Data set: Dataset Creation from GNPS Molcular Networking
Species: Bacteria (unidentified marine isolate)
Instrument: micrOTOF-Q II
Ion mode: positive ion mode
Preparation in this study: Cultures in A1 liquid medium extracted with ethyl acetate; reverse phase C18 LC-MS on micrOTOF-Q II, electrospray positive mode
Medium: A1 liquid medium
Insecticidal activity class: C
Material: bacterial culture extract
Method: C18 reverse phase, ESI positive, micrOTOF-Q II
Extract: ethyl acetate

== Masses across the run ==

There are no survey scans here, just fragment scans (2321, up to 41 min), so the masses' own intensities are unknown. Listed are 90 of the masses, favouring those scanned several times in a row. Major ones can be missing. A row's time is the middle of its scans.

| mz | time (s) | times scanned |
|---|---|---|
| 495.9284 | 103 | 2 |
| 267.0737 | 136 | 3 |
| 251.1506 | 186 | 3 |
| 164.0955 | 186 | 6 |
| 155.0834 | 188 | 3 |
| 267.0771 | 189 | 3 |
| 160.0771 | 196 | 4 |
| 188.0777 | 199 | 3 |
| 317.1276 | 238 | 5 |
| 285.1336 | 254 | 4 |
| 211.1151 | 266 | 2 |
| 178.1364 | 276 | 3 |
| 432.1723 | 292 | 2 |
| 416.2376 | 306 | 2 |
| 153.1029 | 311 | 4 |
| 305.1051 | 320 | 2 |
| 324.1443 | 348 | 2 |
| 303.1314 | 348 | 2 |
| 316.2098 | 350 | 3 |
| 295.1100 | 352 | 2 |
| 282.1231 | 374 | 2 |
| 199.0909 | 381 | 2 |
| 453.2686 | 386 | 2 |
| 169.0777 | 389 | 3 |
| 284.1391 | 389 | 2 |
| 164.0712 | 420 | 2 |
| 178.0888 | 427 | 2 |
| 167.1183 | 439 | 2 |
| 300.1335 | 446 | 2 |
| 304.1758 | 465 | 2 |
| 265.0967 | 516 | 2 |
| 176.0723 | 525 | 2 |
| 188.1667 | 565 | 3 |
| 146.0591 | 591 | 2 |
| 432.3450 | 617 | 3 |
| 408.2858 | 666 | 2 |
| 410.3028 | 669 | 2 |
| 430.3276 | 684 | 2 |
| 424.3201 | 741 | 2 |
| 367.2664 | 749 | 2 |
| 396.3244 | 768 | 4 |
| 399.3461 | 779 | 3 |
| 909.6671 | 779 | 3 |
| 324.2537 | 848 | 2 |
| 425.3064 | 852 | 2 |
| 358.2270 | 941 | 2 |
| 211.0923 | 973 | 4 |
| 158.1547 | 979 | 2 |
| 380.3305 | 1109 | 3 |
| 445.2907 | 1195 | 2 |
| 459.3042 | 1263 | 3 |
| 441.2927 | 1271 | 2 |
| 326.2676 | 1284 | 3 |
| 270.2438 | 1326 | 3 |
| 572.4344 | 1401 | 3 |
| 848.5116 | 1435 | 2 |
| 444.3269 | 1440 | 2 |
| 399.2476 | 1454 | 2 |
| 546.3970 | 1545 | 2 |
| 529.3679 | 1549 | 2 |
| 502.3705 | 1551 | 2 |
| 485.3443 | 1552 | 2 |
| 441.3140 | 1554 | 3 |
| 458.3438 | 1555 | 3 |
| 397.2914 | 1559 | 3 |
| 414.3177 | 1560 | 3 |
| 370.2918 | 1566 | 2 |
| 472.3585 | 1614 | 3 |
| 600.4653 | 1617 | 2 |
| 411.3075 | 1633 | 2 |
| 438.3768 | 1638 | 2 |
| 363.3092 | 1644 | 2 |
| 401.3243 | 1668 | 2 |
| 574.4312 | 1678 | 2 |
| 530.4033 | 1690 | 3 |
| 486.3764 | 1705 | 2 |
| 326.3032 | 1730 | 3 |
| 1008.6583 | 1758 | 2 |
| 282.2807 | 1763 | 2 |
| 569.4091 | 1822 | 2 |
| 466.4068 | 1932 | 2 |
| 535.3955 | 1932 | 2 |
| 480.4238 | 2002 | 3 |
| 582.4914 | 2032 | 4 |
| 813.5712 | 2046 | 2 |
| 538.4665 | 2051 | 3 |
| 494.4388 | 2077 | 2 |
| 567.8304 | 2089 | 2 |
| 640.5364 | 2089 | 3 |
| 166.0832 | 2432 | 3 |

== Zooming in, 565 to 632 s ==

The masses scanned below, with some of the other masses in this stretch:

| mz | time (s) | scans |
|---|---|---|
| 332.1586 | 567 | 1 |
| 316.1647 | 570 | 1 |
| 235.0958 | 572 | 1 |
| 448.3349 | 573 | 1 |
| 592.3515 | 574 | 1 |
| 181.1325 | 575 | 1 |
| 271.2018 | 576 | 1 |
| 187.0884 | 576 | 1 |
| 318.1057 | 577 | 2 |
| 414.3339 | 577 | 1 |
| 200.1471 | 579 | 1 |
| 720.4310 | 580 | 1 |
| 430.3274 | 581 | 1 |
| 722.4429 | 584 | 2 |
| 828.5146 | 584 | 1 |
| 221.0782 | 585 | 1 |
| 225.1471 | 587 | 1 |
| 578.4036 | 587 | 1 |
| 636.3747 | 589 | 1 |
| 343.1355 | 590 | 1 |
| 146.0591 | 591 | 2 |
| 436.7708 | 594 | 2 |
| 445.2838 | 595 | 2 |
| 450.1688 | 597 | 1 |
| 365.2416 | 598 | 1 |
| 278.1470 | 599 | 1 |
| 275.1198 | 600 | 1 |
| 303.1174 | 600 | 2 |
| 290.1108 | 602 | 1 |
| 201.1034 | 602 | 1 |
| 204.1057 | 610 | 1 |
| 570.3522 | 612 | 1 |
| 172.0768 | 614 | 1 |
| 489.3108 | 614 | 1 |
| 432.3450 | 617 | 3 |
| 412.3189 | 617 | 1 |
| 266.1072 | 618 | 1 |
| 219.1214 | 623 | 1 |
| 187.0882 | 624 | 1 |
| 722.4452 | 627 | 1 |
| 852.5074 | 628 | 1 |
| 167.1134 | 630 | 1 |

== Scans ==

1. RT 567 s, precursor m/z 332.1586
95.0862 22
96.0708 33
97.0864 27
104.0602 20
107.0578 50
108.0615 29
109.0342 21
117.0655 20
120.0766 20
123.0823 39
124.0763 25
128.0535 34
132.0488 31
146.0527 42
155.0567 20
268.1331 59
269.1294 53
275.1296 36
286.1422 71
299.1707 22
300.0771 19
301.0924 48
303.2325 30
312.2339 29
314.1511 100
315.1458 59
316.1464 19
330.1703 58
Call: Fragments with one fitting formula: 95.0862 C7H11+. Formula candidates: C17H22N3O4+ 0.22. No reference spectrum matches.

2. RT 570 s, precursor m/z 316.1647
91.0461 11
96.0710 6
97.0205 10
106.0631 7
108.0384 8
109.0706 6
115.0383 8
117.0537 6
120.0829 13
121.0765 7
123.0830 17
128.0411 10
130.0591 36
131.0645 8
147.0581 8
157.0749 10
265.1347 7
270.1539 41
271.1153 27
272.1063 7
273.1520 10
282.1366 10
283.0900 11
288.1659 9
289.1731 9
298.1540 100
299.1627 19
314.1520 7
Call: Likely formula C17H21N3O3 ([M+H]+, ion C17H22N3O3+). A better scan would help confirm this.
Peak formulas, by exact mass:
  m/z 106.0631 C7H8N+
  m/z 115.0383 C5H7O3+
  m/z 117.0537 C5H9O3+
  m/z 121.0765 C7H9N2+
  m/z 130.0591 C4H8N3O2+
  m/z 157.0749 C10H9N2+
  m/z 288.1659 C16H22N3O2+
  m/z 298.1540 C17H20N3O2+
Structure candidates for C17H21N3O3 [M+H]+, most likely first:
  0.25 CC(C)CC1NC(=O)C2CC3(O)c4ccccc4NC3N2C1=O
  0.75 other

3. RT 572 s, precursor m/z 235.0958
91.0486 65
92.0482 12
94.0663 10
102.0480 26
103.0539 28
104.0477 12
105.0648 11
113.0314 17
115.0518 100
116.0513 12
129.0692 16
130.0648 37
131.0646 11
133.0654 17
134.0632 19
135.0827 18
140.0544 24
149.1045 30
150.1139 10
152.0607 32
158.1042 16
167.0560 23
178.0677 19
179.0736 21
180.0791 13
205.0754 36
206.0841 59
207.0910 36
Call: Losses from the precursor: C5H8O4 to 103.0539. Fragments with one fitting formula: 94.0663 C6H8N+. No formula scored well. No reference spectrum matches.

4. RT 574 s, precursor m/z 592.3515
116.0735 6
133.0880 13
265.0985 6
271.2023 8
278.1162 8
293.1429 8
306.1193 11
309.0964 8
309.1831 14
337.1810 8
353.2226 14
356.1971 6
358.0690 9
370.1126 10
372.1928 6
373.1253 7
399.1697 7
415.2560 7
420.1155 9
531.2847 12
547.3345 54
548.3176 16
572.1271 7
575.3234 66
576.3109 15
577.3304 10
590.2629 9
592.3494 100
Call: Losses from the precursor: NH3 to 575.3234. No formula scored well. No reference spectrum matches.

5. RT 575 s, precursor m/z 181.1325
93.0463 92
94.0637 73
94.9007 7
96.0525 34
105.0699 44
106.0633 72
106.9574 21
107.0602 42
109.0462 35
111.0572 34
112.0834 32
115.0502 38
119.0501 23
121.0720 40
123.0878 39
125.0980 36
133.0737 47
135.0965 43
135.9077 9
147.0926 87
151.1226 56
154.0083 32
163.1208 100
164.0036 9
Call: Best ion formula, uncertain: C10H17N2O+.
Peak formulas, by exact mass:
  m/z 94.0637 C6H8N+
  m/z 105.0699 C8H9+
  m/z 106.0633 C7H8N+
  m/z 107.0602 C6H7N2+
  m/z 133.0737 C8H9N2+
  m/z 147.0926 C9H11N2+
  m/z 151.1226 C9H15N2+
  m/z 163.1208 C10H15N2+

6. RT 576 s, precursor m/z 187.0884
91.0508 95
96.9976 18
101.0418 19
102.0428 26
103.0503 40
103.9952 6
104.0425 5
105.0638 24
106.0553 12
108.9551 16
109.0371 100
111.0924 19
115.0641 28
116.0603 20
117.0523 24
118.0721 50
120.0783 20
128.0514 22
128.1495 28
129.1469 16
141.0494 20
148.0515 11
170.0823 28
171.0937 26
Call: Fragments with one fitting formula: 111.0924 C6H11N2+. No formula scored well. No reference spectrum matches.

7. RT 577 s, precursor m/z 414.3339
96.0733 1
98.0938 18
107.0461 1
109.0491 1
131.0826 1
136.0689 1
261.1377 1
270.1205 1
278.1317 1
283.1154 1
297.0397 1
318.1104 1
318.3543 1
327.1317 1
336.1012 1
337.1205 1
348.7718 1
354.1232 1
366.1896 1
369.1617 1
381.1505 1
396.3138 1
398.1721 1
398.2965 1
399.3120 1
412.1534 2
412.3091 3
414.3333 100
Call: Best ion formula, uncertain: C27H44NO2+. A better scan would help confirm this.

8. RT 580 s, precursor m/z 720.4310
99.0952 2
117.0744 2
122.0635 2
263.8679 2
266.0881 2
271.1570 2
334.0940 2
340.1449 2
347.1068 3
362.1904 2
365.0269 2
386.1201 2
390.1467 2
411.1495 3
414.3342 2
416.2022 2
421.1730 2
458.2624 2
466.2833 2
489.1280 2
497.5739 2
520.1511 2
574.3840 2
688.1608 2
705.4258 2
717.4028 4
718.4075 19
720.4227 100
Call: Formula candidates: C39H62NO11+ 0.20. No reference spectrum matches.

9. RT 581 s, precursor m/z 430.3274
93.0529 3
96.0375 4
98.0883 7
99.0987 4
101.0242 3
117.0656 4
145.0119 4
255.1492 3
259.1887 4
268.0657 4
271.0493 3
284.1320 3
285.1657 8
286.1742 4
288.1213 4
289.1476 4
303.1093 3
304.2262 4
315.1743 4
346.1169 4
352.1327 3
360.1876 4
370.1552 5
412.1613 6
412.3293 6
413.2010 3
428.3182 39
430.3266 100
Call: Fragments with one fitting formula: 93.0529 C3H9O3+. No formula scored well. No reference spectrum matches.

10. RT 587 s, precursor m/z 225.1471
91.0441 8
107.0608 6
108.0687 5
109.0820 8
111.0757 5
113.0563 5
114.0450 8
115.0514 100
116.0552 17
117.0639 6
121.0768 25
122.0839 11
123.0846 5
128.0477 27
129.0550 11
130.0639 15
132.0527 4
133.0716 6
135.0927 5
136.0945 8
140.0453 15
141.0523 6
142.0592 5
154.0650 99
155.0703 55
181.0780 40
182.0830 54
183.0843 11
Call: Best ion formula, uncertain: C13H21O3+. A better scan would help confirm this. Some main peaks are unassigned, so the spectrum may be mixed.

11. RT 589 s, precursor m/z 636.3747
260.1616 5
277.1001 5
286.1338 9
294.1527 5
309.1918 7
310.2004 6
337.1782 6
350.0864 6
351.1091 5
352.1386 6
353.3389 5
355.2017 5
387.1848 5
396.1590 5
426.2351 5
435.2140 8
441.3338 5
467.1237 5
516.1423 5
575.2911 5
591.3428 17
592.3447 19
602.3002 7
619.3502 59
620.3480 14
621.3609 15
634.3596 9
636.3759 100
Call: Formula candidates: C40H50N3O4+ 0.08. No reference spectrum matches.

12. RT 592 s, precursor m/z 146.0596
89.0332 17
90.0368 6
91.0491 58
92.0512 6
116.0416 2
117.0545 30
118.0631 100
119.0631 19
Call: The ion is C9H8NO+. A better scan would help confirm this. Some main peaks are unassigned, so the spectrum may be mixed.

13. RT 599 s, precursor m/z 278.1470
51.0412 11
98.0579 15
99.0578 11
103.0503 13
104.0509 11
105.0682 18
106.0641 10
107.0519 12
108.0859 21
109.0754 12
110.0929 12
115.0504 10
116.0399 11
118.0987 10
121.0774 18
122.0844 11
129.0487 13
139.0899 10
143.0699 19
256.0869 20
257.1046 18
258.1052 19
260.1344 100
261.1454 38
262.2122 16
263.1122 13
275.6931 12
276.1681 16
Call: Losses from the precursor: H2O to 260.1344. Fragments with one fitting formula: 118.0987 C4H12N3O+. Formula candidates: C12H21N3NaO3+ 0.09. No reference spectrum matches.

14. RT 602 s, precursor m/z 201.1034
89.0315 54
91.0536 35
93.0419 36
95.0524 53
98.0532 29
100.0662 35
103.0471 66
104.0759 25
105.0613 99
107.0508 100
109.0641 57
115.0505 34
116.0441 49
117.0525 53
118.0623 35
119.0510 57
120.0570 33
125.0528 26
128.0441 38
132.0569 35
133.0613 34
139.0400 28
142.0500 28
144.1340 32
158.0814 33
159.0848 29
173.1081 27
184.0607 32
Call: Losses from the precursor: CO to 173.1081. No formula scored well. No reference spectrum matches.

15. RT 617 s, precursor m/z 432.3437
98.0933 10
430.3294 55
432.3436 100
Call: Best ion formula, uncertain: C27H46NO3+. A better scan would help confirm this.

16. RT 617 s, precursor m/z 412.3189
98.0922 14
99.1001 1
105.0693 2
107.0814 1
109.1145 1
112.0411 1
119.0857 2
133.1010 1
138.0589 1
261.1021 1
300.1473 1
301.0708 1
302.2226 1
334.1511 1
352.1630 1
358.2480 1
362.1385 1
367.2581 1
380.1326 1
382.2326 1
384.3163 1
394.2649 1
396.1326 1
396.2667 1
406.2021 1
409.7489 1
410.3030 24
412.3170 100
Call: The ion is C27H42NO2+.

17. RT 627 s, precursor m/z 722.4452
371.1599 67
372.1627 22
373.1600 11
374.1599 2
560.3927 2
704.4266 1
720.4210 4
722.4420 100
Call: Formula candidates: C39H64NO11+ 0.09. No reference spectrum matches.

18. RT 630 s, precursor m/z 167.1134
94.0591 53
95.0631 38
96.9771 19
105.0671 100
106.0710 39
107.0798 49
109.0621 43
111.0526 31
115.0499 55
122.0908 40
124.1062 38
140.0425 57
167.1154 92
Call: Losses from the precursor: HNCO to 124.1062, CH3NO to 122.0908. No formula scored well. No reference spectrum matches.

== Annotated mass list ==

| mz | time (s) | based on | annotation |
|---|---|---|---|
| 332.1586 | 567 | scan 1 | not assigned |
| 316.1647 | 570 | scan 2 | probably C17H21N3O3 [M+H]+ |
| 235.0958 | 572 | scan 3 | not assigned |
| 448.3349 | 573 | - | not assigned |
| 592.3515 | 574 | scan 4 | not assigned |
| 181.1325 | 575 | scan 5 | tentatively C10H17N2O+ |
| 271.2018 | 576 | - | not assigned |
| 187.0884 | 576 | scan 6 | not assigned |
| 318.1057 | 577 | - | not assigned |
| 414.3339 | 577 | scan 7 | tentatively C27H44NO2+ |
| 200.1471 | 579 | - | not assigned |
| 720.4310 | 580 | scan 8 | not assigned |
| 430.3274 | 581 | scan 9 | not assigned |
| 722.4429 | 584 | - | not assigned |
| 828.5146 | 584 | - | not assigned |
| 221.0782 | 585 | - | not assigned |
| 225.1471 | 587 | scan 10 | tentatively C13H21O3+ (the spectrum may be mixed) |
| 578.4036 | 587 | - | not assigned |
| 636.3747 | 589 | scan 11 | not assigned |
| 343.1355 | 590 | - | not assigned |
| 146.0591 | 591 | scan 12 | probably C9H8NO+ (the spectrum may be mixed) |
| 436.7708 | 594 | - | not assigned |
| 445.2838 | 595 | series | probably an ethoxylated polymer, one of a series 44.026 Da apart in neutral mass |
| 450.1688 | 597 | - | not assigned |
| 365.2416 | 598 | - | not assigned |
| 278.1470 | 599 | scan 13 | not assigned |
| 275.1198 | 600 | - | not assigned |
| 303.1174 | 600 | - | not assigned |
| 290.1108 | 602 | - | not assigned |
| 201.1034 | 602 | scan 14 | not assigned |
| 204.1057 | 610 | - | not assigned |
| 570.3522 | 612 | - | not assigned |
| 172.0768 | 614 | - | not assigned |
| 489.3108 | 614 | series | probably an ethoxylated polymer, one of a series 44.026 Da apart in neutral mass |
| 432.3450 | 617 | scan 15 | tentatively C27H46NO3+ |
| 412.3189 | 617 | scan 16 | probably C27H42NO2+ |
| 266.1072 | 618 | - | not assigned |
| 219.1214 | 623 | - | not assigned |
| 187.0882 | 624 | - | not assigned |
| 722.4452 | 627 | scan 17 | not assigned |
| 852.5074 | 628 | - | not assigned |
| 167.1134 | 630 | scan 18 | not assigned |